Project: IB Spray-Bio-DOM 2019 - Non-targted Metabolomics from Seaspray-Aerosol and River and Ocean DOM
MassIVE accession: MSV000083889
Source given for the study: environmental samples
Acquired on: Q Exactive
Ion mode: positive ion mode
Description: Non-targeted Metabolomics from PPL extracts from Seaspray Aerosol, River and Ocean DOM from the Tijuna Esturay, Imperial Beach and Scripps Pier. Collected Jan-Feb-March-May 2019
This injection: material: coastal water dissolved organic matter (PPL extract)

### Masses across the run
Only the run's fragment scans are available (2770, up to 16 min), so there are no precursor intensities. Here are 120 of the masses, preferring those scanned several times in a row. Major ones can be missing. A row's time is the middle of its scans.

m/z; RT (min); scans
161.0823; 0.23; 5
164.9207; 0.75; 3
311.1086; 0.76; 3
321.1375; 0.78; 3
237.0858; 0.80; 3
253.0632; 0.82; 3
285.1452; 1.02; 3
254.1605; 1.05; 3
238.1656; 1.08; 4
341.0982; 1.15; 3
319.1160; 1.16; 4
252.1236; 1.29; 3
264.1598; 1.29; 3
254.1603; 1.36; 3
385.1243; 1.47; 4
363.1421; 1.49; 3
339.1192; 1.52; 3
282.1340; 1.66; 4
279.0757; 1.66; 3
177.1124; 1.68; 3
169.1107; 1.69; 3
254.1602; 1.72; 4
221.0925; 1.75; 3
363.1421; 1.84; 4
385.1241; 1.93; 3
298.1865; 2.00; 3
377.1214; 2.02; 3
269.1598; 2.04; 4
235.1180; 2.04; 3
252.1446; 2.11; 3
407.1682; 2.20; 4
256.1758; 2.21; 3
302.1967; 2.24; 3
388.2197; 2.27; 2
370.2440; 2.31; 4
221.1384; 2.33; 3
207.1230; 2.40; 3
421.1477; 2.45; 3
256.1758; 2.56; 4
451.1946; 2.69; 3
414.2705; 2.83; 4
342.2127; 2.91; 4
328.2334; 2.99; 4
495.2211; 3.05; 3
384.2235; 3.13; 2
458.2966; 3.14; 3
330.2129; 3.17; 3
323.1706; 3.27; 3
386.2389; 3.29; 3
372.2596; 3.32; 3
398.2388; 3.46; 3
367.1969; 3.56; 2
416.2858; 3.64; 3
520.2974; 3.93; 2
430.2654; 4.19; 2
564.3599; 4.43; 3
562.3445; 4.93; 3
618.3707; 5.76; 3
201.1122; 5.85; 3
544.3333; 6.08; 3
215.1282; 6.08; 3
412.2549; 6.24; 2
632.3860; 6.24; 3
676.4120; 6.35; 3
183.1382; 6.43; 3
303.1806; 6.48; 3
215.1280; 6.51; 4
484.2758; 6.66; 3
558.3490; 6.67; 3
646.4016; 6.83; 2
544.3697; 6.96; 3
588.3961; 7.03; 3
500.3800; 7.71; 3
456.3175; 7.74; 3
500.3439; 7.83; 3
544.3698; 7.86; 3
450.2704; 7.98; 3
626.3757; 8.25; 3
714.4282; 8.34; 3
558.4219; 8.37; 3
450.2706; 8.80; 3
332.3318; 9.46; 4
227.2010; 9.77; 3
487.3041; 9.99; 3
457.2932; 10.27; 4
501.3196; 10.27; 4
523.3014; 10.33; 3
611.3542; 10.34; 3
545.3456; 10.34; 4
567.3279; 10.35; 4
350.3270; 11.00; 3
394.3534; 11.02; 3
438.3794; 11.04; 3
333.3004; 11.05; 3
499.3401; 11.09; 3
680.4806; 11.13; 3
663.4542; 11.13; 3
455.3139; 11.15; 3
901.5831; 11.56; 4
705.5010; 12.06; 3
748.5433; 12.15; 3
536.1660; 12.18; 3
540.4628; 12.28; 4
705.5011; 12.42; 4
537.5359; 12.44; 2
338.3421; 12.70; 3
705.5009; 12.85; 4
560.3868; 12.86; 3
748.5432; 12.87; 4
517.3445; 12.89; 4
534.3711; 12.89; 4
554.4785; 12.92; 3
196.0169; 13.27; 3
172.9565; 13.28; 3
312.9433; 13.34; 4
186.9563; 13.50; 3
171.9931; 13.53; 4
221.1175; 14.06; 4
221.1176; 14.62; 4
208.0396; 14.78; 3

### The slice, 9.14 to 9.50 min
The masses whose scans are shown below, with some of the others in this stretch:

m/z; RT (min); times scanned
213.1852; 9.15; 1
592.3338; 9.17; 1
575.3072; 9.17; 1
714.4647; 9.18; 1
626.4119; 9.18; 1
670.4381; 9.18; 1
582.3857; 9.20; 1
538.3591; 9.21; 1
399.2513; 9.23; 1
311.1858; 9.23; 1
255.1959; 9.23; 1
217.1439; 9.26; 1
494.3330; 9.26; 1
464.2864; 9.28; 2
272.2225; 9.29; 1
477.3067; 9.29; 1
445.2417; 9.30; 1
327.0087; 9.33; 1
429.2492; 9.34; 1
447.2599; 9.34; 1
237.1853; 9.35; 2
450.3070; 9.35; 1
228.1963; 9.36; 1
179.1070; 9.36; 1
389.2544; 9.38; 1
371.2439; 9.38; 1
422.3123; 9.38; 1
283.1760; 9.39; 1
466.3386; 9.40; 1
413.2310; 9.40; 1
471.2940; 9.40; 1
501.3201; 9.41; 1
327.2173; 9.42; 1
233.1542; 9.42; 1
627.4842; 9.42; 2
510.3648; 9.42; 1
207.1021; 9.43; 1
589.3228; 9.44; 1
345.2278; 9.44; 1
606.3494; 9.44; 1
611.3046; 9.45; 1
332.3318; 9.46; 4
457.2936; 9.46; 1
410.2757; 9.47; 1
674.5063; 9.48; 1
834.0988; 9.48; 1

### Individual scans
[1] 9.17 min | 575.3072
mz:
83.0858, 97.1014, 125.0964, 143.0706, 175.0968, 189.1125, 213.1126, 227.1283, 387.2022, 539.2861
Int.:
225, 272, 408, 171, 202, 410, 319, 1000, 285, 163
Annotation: Best ion formula, uncertain: C28H47O12+.
Fragment ions:
  539.2861 C28H43O10+ (loss of 2 H2O)
  387.2022 C19H31O8+ (loss of C9H16O4)
  227.1283 C12H19O4+
  213.1126 C11H17O4+
  189.1125 C9H17O4+
  175.0968 C8H15O4+
  143.0706 C7H11O3+
  125.0964 C8H13O+
  97.1014 C7H13+
  83.0858 C6H11+

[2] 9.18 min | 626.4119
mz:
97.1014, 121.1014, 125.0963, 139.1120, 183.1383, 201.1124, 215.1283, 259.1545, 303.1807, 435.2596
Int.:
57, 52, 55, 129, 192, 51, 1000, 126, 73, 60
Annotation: Ion C30H60NO12+, likely [M+NH4]+ of C30H56O12; structure open. (p = 0.99).
Fragment ions:
  435.2596 C21H39O9+ (loss of C9H21NO3)
  303.1807 C15H27O6+
  259.1545 C13H23O5+
  215.1283 C11H19O4+
  201.1124 C10H17O4+
  183.1383 C11H19O2+
  139.1120 C9H15O+
  125.0963 C8H13O+
  121.1014 C9H13+
  97.1014 C7H13+

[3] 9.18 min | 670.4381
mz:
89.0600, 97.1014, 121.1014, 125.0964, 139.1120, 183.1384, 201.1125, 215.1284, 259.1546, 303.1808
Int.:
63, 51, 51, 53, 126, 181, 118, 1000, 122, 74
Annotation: Ion C32H64NO13+, likely [M+NH4]+ of C32H60O13; structure open. (p = 0.98).
Fragment ions:
  303.1808 C15H27O6+
  259.1546 C13H23O5+
  215.1284 C11H19O4+
  201.1125 C10H17O4+
  183.1384 C11H19O2+
  139.1120 C9H15O+
  125.0964 C8H13O+
  121.1014 C9H13+
  97.1014 C7H13+
  89.0600 C4H9O2+

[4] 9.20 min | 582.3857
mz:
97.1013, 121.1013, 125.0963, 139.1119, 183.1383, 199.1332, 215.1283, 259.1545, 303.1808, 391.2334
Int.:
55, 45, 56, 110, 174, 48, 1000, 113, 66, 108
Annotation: Ion C28H56NO11+, likely [M+NH4]+ of C28H52O11; structure open. (p = 0.99).
Fragment ions:
  391.2334 C19H35O8+ (loss of C9H21NO3)
  303.1808 C15H27O6+
  259.1545 C13H23O5+
  215.1283 C11H19O4+
  199.1332 C11H19O3+
  183.1383 C11H19O2+
  139.1119 C9H15O+
  125.0963 C8H13O+
  121.1013 C9H13+
  97.1013 C7H13+

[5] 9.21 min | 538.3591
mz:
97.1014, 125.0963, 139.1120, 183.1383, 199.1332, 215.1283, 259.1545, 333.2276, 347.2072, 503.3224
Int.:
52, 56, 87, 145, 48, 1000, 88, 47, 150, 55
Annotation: Ion C26H52NO10+, likely [M+NH4]+ of C26H48O10; structure open. (p = 0.99).
Fragment ions:
  503.3224 C26H47O9+ (loss of H2O + NH3)
  347.2072 C17H31O7+ (loss of C9H21NO3)
  333.2276 C17H33O6+
  259.1545 C13H23O5+
  215.1283 C11H19O4+
  199.1332 C11H19O3+
  183.1383 C11H19O2+
  139.1120 C9H15O+
  125.0963 C8H13O+
  97.1014 C7H13+

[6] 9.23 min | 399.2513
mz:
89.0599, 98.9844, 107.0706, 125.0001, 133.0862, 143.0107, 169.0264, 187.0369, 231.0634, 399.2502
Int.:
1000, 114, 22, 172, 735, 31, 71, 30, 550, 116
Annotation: Ion C18H40O7P+, likely [M+H]+ of C18H39O7P; structure open. (p = 0.96).
Fragment ions:
  399.2502 precursor
  231.0634 C6H16O7P+ (loss of C12H24)
  169.0264 C4H10O5P+
  125.0001 C2H6O4P+
  98.9844 H4O4P+
  89.0599 C4H9O2+
Ranked candidates for C18H39O7P [M+H]+:
  22% 2-[2-(2-dodecoxyethoxy)ethoxy]ethyl dihydrogen phosphate, CCCCCCCCCCCCOCCOCCOCCOP(=O)(O)O
  78% other

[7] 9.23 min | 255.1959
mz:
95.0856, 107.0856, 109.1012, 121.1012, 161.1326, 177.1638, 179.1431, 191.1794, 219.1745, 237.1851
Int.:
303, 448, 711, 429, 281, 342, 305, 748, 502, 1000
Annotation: Ion formula C15H27O3+; adduct and structure open. (p = 1.00).
Fragment ions:
  237.1851 C15H25O2+ (loss of H2O)
  219.1745 C15H23O+ (loss of 2 H2O)
  191.1794 C14H23+ (loss of CH2O2 + H2O)
  179.1431 C12H19O+ (loss of C3H8O2)
  177.1638 C13H21+ (loss of C2H6O3)
  161.1326 C12H17+
  121.1012 C9H13+ (loss of C6H14O3)
  109.1012 C8H13+ (loss of C7H14O3)
  107.0856 C8H11+ (loss of C7H16O3)
  95.0856 C7H11+ (loss of C8H16O3)

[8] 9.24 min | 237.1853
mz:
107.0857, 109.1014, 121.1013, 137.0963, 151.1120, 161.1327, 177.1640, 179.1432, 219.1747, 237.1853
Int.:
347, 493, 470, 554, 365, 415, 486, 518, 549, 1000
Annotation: Ion formula C15H25O2+; adduct and structure open. (p = 1.00).
Fragment ions:
  237.1853 precursor
  219.1747 C15H23O+ (loss of H2O)
  179.1432 C12H19O+ (loss of C3H6O)
  177.1640 C13H21+ (loss of C2H4O2)
  161.1327 C12H17+ (loss of C3H8O2)
  151.1120 C10H15O+ (loss of C5H10O)
  137.0963 C9H13O+ (loss of C6H12O)
  121.1013 C9H13+ (loss of C6H12O2)
  109.1014 C8H13+ (loss of C7H12O2)
  107.0857 C8H11+ (loss of C7H14O2)

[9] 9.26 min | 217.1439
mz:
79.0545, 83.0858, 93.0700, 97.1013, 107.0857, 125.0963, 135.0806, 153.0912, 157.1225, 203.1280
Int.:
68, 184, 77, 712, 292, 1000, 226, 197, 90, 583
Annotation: Ion C11H21O4+, likely [M+H]+ of C11H20O4; structure open. (p = 1.00). Likely class: Fatty Acyls.
Fragment ions:
  203.1280 C10H19O4+ (loss of CH2)
  157.1225 C9H17O2+ (loss of C2H4O2)
  153.0912 C9H13O2+
  135.0806 C9H11O+
  125.0963 C8H13O+ (loss of C3H8O3)
  107.0857 C8H11+
  97.1013 C7H13+ (loss of C4H8O4)
  93.0700 C7H9+
  83.0858 C6H11+ (loss of C5H10O4)
  79.0545 C6H7+
Ranked candidates for C11H20O4 [M+H]+:
  58% Dimethyl azelate, COC(=O)CCCCCCCC(=O)OC
  4% 10-Methoxy-10-oxodecanoic acid, COC(=O)CCCCCCCCC(=O)O
  38% other

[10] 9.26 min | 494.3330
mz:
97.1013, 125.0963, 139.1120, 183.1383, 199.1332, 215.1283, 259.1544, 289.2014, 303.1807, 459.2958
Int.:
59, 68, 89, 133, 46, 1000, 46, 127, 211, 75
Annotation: Ion C24H48NO9+, likely [M+NH4]+ of C24H44O9; structure open. (p = 1.00).
Fragment ions:
  459.2958 C24H43O8+ (loss of H2O + NH3)
  303.1807 C15H27O6+ (loss of C9H21NO3)
  289.2014 C15H29O5+
  259.1544 C13H23O5+
  215.1283 C11H19O4+
  199.1332 C11H19O3+
  183.1383 C11H19O2+
  139.1120 C9H15O+
  125.0963 C8H13O+
  97.1013 C7H13+

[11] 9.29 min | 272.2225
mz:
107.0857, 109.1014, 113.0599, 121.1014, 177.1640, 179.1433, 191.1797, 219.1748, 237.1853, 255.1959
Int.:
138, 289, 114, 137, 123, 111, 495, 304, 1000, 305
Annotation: Ion C15H30NO3+, likely [M+NH4]+ of C15H26O3; structure open. (p = 0.99).
Fragment ions:
  255.1959 C15H27O3+ (loss of NH3)
  237.1853 C15H25O2+ (loss of H2O + NH3)
  219.1748 C15H23O+ (loss of 2 H2O + NH3)
  191.1797 C14H23+
  179.1433 C12H19O+
  177.1640 C13H21+
  121.1014 C9H13+
  113.0599 C6H9O2+ (loss of C9H21NO)
  109.1014 C8H13+ (loss of C7H17NO3)
  107.0857 C8H11+

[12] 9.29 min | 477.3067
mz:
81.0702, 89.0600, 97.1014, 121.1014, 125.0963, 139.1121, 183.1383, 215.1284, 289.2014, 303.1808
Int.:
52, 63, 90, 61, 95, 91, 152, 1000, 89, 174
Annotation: Elutes with scan 10, and together they fit one molecule, C24H44O9, as [M+NH4]+ there and [M+H]+ here. The ion is then C24H45O9+.
Fragment ions:
  303.1808 C15H27O6+ (loss of C9H18O3)
  289.2014 C15H29O5+ (loss of C9H16O4)
  215.1284 C11H19O4+
  183.1383 C11H19O2+
  139.1121 C9H15O+
  125.0963 C8H13O+
  121.1014 C9H13+
  97.1014 C7H13+
  89.0600 C4H9O2+
  81.0702 C6H9+

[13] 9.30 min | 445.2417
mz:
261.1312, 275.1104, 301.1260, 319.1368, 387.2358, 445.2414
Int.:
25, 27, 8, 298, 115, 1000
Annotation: Ion C20H38NaO9+, likely [M+Na]+ of C20H38O9; structure open. (p = 0.99). Likely class: Carboxylic acids and derivatives.
Fragment ions:
  445.2414 precursor
  387.2358 C18H36NaO7+ (loss of C2H2O2)
  319.1368 C12H24NaO8+ (loss of C8H14O)
  275.1104 C10H20NaO7+ (loss of C10H18O2)
  261.1312 C10H22NaO6+ (loss of C10H16O3)
Ranked candidates for C20H38O9 [M+Na]+:
  45% CCCCCCCC(=O)OCCOCCOCCOCCOCCOCC(=O)O
  26% CCCCC(CC)C(=O)OCCOCCOCCOCCOCCOCC(=O)O
  29% other

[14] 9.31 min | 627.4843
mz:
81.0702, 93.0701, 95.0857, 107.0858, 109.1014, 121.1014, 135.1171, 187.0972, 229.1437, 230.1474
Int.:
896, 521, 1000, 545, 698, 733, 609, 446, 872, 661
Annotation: Ion C36H67O8+, likely [M+H]+ of C36H66O8; structure open. (p = 0.80).
Fragment ions:
  229.1437 C12H21O4+
  187.0972 C9H15O4+
  135.1171 C10H15+
  121.1014 C9H13+
  109.1014 C8H13+
  107.0858 C8H11+
  95.0857 C7H11+
  93.0701 C7H9+
  81.0702 C6H9+

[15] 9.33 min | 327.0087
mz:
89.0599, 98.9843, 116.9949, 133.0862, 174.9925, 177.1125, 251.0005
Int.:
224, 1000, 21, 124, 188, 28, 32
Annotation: Ion formula C9H19Cl3O4P+; adduct and structure open. (p = 0.98). Likely class: Organic phosphoric acids and derivatives.
Ranked candidates for C9H18Cl3O4P [M+H]+:
  28% Tris(1-chloro-2-propyl)phosphate, CC(CCl)OP(=O)(OC(C)CCl)OC(C)CCl
  5% bis(1-chloropropan-2-yl) 2-chloropropyl phosphate, CC(Cl)COP(=O)(OC(C)CCl)OC(C)CCl
  4% Tris(2-chloropropyl) phosphate, CC(Cl)COP(=O)(OCC(C)Cl)OCC(C)Cl
  63% other

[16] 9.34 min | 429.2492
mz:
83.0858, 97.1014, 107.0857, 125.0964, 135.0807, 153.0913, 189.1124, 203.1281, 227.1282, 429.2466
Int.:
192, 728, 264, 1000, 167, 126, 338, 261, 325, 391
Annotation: Ion formula C22H37O8+; adduct and structure open. (p = 1.00).
Fragment ions:
  429.2466 precursor
  227.1282 C12H19O4+
  203.1281 C10H19O4+
  189.1124 C9H17O4+
  153.0913 C9H13O2+
  135.0807 C9H11O+
  125.0964 C8H13O+
  107.0857 C8H11+
  97.1014 C7H13+
  83.0858 C6H11+

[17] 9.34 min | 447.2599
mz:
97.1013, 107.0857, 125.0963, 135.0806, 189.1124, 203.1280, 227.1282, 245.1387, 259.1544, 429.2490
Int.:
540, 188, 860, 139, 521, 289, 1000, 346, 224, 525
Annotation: Ion C22H39O9+, likely [M+H]+ of C22H38O9; structure open. (p = 0.99).
Fragment ions:
  429.2490 C22H37O8+ (loss of H2O)
  259.1544 C13H23O5+ (loss of C9H16O4)
  245.1387 C12H21O5+
  227.1282 C12H19O4+
  203.1280 C10H19O4+
  189.1124 C9H17O4+
  135.0806 C9H11O+
  125.0963 C8H13O+
  107.0857 C8H11+
  97.1013 C7H13+

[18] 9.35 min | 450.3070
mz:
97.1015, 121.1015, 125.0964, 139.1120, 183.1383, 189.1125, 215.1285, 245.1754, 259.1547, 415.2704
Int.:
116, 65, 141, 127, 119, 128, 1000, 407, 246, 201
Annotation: Ion C22H44NO8+, likely [M+NH4]+ of C22H40O8; structure open. (p = 1.00).
Fragment ions:
  415.2704 C22H39O7+ (loss of H2O + NH3)
  259.1547 C13H23O5+ (loss of C9H21NO3)
  245.1754 C13H25O4+
  215.1285 C11H19O4+
  189.1125 C9H17O4+
  183.1383 C11H19O2+
  139.1120 C9H15O+
  125.0964 C8H13O+
  121.1015 C9H13+
  97.1015 C7H13+

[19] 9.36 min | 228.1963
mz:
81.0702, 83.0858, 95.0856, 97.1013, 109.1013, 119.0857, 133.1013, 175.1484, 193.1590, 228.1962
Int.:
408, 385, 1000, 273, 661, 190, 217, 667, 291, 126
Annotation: Ion formula C13H26NO2+; adduct and structure open. (p = 1.00). Likely class: Fatty Acyls.
Fragment ions:
  228.1962 precursor
  193.1590 C13H21O+ (loss of H2O + NH3)
  175.1484 C13H19+ (loss of 2 H2O + NH3)
  119.0857 C9H11+
  109.1013 C8H13+ (loss of C5H13NO2)
  97.1013 C7H13+ (loss of C6H13NO2)
  95.0856 C7H11+ (loss of C6H15NO2)
  83.0858 C6H11+ (loss of C7H15NO2)
  81.0702 C6H9+ (loss of C7H17NO2)

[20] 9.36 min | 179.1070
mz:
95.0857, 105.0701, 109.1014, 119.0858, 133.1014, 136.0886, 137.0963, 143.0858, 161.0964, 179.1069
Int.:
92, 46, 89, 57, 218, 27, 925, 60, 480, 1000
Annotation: Ion C11H15O2+, likely [M+H]+ of C11H14O2; structure open. (p = 0.83).
Fragment ions:
  179.1069 precursor
  161.0964 C11H13O+ (loss of H2O)
  143.0858 C11H11+ (loss of 2 H2O)
  137.0963 C9H13O+ (loss of C2H2O)
  119.0858 C9H11+ (loss of C2H4O2)
  109.1014 C8H13+ (loss of C3H2O2)
  105.0701 C8H9+ (loss of C3H6O2)
  95.0857 C7H11+ (loss of C4H4O2)
Ranked candidates for C11H14O2 [M+H]+:
  16% 3-acetyl-2,4,4-trimethylcyclohexa-2,5-dien-1-one, CC(=O)C1=C(C)C(=O)C=CC1(C)C
  10% 2,6-dimethyl-6-(2-oxopropyl)cyclohexa-2,4-dien-1-one, CC(=O)CC1(C)C=CC=C(C)C1=O
  7% 5-acetyl-4,6,6-trimethylcyclohexa-2,4-dien-1-one, CC(=O)C1=C(C)C=CC(=O)C1(C)C
  67% other

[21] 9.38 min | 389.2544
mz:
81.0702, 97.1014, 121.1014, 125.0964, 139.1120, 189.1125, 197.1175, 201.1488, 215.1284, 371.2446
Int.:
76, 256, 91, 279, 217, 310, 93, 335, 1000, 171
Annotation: Ion C20H37O7+, likely [M+H]+ of C20H36O7; structure open. (p = 0.99).
Fragment ions:
  371.2446 C20H35O6+ (loss of H2O)
  215.1284 C11H19O4+ (loss of C9H18O3)
  201.1488 C11H21O3+ (loss of C9H16O4)
  197.1175 C11H17O3+ (loss of C9H20O4)
  189.1125 C9H17O4+
  139.1120 C9H15O+
  125.0964 C8H13O+
  121.1014 C9H13+
  97.1014 C7H13+
  81.0702 C6H9+

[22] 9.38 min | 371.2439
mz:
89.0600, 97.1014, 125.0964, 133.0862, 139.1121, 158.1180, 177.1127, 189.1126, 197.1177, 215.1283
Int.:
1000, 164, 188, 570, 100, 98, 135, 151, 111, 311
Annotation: Comes out with scan 21, and together they fit one molecule, C20H36O7, as [M+H]+ there and [M+H-H2O]+ here. So this ion is probably C20H35O6+.
Fragment ions:
  215.1283 C11H19O4+ (loss of C9H16O2)
  197.1177 C11H17O3+ (loss of C9H18O3)
  189.1126 C9H17O4+ (loss of C11H18O2)
  139.1121 C9H15O+
  125.0964 C8H13O+
  97.1014 C7H13+
  89.0600 C4H9O2+

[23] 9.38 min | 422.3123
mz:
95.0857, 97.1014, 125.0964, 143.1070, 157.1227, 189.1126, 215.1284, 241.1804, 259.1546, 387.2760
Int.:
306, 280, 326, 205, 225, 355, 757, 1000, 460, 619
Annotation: Precursor loses H2O + NH3 to 387.2760. Ranked ion formulas (unconfirmed): C21H44NO7+, score 0.67. Top candidate: [M+NH4]+ of C21H40O7. Under C21H44NO7+: peaks explained: 387.2760 C21H39O6+, 215.1284 C11H19O4+, 189.1126 C9H17O4+, 157.1227 C9H17O2+, 143.1070 C8H15O2+, 125.0964 C8H13O+, 97.1014 C7H13+, 95.0857 C7H11+. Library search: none.

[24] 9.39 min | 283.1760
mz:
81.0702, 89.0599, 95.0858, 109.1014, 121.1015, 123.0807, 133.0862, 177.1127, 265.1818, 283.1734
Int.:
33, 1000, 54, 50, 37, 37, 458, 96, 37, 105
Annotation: C12H26O7, [M+H]+: Hexaethylene glycol or an isomer (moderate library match). OCCOCCOCCOCCOCCOCCO.
Fragment ions:
  283.1734 precursor
  89.0599 C4H9O2+ (loss of C8H18O5)

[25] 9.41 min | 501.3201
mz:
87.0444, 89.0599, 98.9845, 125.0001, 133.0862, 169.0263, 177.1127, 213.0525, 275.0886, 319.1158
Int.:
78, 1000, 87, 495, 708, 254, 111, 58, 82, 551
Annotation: Ion C23H50O9P+, likely [M+H]+ of C23H49O9P; structure open. (p = 0.92). Likely class: Organic phosphoric acids and derivatives.
Fragment ions:
  319.1158 C10H24O9P+ (loss of C13H26)
  275.0886 C8H20O8P+
  213.0525 C6H14O6P+
  169.0263 C4H10O5P+
  125.0001 C2H6O4P+
  98.9845 H4O4P+
  89.0599 C4H9O2+
  87.0444 C4H7O2+
Ranked candidates for C23H49O9P [M+H]+:
  20% CCCCCCCCCCCCCOCCOCCOCCOCCOCCOP(=O)(O)O
  80% other

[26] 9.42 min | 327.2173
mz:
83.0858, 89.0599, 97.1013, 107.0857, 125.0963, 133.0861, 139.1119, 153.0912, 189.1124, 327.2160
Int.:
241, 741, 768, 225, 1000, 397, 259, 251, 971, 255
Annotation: Best ion formula, uncertain: C18H31O5+. (p = 0.82).
Fragment ions:
  327.2160 precursor
  189.1124 C9H17O4+ (loss of C9H14O)
  153.0912 C9H13O2+ (loss of C9H18O3)
  139.1119 C9H15O+ (loss of C9H16O4)
  125.0963 C8H13O+
  107.0857 C8H11+
  97.1013 C7H13+
  83.0858 C6H11+

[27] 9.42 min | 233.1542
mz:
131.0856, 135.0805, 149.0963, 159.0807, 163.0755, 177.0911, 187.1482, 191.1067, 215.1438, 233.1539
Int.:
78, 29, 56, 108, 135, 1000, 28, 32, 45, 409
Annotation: Ion formula C15H21O2+; adduct and structure open. (p = 1.00).
Fragment ions:
  233.1539 precursor
  215.1438 C15H19O+ (loss of H2O)
  177.0911 C11H13O2+ (loss of C4H8)
  163.0755 C10H11O2+ (loss of C5H10)
  159.0807 C11H11O+ (loss of C4H10O)
  149.0963 C10H13O+ (loss of C5H8O)
  131.0856 C10H11+ (loss of C5H10O2)

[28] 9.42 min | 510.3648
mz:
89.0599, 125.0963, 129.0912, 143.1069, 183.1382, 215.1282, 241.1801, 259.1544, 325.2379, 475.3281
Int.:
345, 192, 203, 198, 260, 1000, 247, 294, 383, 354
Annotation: Best ion formula, uncertain: C25H52NO9+. This ion alone may not settle the call. (p = 0.65).
Fragment ions:
  475.3281 C25H47O8+ (loss of H2O + NH3)
  259.1544 C13H23O5+
  241.1801 C14H25O3+
  215.1282 C11H19O4+
  183.1382 C11H19O2+
  143.1069 C8H15O2+
  129.0912 C7H13O2+
  125.0963 C8H13O+
  89.0599 C4H9O2+

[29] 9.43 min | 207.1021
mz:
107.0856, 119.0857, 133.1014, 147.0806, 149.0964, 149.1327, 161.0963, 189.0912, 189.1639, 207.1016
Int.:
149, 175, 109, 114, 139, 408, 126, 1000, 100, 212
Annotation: Ion C12H15O3+, likely [M+H]+ of C12H14O3; structure open. (p = 0.84).
Fragment ions:
  207.1016 precursor
  189.0912 C12H13O2+ (loss of H2O)
  161.0963 C11H13O+ (loss of CH2O2)
  149.0964 C10H13O+ (loss of C2H2O2)
  147.0806 C10H11O+ (loss of C2H4O2)
  119.0857 C9H11+ (loss of C3H4O3)
  107.0856 C8H11+ (loss of C4H4O3)

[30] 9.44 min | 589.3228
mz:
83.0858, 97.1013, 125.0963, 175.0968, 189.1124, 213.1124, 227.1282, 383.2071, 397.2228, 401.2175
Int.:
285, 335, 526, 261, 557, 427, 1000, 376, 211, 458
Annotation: Ion formula C29H49O12+; adduct and structure open. (p = 1.00).
Fragment ions:
  401.2175 C20H33O8+ (loss of C9H16O4)
  397.2228 C21H33O7+ (loss of C8H16O5)
  383.2071 C20H31O7+
  227.1282 C12H19O4+
  213.1124 C11H17O4+
  189.1124 C9H17O4+
  175.0968 C8H15O4+
  125.0963 C8H13O+
  97.1013 C7H13+
  83.0858 C6H11+

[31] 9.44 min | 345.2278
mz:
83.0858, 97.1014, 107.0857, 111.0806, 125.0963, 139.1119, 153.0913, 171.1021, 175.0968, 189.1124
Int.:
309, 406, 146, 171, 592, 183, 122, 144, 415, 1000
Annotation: Ion C18H33O6+, likely [M+H]+ of C18H32O6; structure open. (p = 0.97). Likely class: Fatty Acyls.
Fragment ions:
  189.1124 C9H17O4+ (loss of C9H16O2)
  175.0968 C8H15O4+ (loss of C10H18O2)
  171.1021 C9H15O3+ (loss of C9H18O3)
  153.0913 C9H13O2+ (loss of C9H20O4)
  139.1119 C9H15O+
  125.0963 C8H13O+
  111.0806 C7H11O+
  107.0857 C8H11+
  97.1014 C7H13+
  83.0858 C6H11+

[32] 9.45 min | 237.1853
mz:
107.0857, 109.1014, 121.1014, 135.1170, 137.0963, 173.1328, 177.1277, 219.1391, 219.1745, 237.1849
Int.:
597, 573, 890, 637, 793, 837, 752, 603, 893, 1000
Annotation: Comes out with scan 11, and the two masses fit one molecule, C15H26O3, as [M+NH4]+ there and [M+H-H2O]+ here. So this ion is probably C15H25O2+.
Fragment ions:
  237.1849 precursor
  219.1745 C15H23O+ (loss of H2O)
  177.1277 C12H17O+ (loss of C3H8O)
  173.1328 C13H17+
  137.0963 C9H13O+ (loss of C6H12O)
  135.1170 C10H15+ (loss of C5H10O2)
  121.1014 C9H13+ (loss of C6H12O2)
  109.1014 C8H13+ (loss of C7H12O2)
  107.0857 C8H11+ (loss of C7H14O2)

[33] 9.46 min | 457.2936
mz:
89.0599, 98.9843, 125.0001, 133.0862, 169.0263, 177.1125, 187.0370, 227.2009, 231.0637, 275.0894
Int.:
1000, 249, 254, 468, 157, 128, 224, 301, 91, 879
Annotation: By mass alone: 89.0599 C4H9O2+. Commonly read as 89.0599 (polyethylene glycol unit), though other structures fit. Formula: undetermined. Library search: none.

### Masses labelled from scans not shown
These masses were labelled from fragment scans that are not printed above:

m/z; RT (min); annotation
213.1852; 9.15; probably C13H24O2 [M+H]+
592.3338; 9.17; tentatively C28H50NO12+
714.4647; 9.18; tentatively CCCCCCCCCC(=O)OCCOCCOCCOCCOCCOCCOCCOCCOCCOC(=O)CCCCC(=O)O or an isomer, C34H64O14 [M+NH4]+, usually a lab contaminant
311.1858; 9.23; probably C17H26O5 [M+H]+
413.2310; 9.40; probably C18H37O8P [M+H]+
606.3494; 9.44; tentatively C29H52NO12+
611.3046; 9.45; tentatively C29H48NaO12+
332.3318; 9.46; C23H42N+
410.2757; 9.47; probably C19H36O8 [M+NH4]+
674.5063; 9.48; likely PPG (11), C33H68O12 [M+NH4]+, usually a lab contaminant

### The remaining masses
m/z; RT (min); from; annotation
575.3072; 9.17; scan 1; tentatively C28H47O12+
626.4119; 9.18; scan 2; probably C30H56O12 [M+NH4]+, in a PEG-type series, so probably a contaminant
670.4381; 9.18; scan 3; probably C32H60O13 [M+NH4]+, in a PEG-type series, so probably a contaminant
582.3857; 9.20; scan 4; probably C28H52O11 [M+NH4]+, in a PEG-type series, so probably a contaminant
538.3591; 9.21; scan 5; probably C26H48O10 [M+NH4]+, in a PEG-type series, so probably a contaminant
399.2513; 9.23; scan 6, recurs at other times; probably C18H39O7P [M+H]+ (perhaps background, or a peak's tail)
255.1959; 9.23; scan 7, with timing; probably [M+H]+ of the molecule that gives 272.2225 (C15H26O3)
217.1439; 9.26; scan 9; probably C11H20O4 [M+H]+
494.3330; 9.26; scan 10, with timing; probably [M+NH4]+ of the molecule that gives 477.3067 (C24H44O9)
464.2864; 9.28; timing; probably [M+NH4]+ of the molecule that gives 447.2599 (C22H38O9)
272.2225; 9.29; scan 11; probably C15H26O3 [M+NH4]+
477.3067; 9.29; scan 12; probably C24H44O9 [M+H]+
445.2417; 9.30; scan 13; probably C20H38O9 [M+Na]+
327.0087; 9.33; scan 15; C9H19Cl3O4P+
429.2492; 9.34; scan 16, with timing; probably [M+H-H2O]+ of the molecule that gives 447.2599 (C22H38O9)
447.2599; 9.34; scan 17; probably C22H38O9 [M+H]+
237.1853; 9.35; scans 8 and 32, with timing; probably [M+H-H2O]+ of the molecule that gives 272.2225 (C15H26O3)
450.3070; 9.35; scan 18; probably C22H40O8 [M+NH4]+, in a PEG-type series, so probably a contaminant
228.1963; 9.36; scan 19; C13H26NO2+
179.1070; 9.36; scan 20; probably C11H14O2 [M+H]+
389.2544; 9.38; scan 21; probably C20H36O7 [M+H]+
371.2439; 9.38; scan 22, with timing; probably [M+H-H2O]+ of the molecule that gives 389.2544 (C20H36O7)
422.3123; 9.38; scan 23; unlabelled
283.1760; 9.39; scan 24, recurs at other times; tentatively Hexaethylene glycol or an isomer, C12H26O7 [M+H]+, usually a lab contaminant (perhaps background, or a peak's tail)
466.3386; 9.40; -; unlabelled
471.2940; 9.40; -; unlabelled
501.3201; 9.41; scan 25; probably C23H49O9P [M+H]+, in a PEG-type series, so probably a contaminant
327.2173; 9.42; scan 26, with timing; probably [M+H-H2O]+ of the molecule that gives 345.2278 (C18H32O6)
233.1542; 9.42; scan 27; C15H21O2+
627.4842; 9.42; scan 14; probably C36H66O8 [M+H]+
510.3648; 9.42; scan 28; tentatively C25H52NO9+
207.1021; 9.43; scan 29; probably C12H14O3 [M+H]+
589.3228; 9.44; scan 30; C29H49O12+
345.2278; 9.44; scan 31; probably C18H32O6 [M+H]+
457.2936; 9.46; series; probably an ethoxylated polymer, in a series with steps of C2H4O
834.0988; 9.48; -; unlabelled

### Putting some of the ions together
- At 9.29 min, 3 masses probably come from one molecule, C15H26O3: 272.2225 [M+NH4]+, 255.1959 [M+H]+ and 237.1853 [M+H-H2O]+.
- At 9.29 min, 2 masses probably come from one molecule, C24H44O9: 477.3067 [M+H]+ and 494.3330 [M+NH4]+.
- At 9.34 min, 3 masses probably come from one molecule, C22H38O9: 447.2599 [M+H]+, 464.2864 [M+NH4]+ and 429.2492 [M+H-H2O]+.
- At 9.38 min, 2 masses probably come from one molecule, C20H36O7: 389.2544 [M+H]+ and 371.2439 [M+H-H2O]+.
- At 9.44 min, 2 masses probably come from one molecule, C18H32O6: 345.2278 [M+H]+ and 327.2173 [M+H-H2O]+.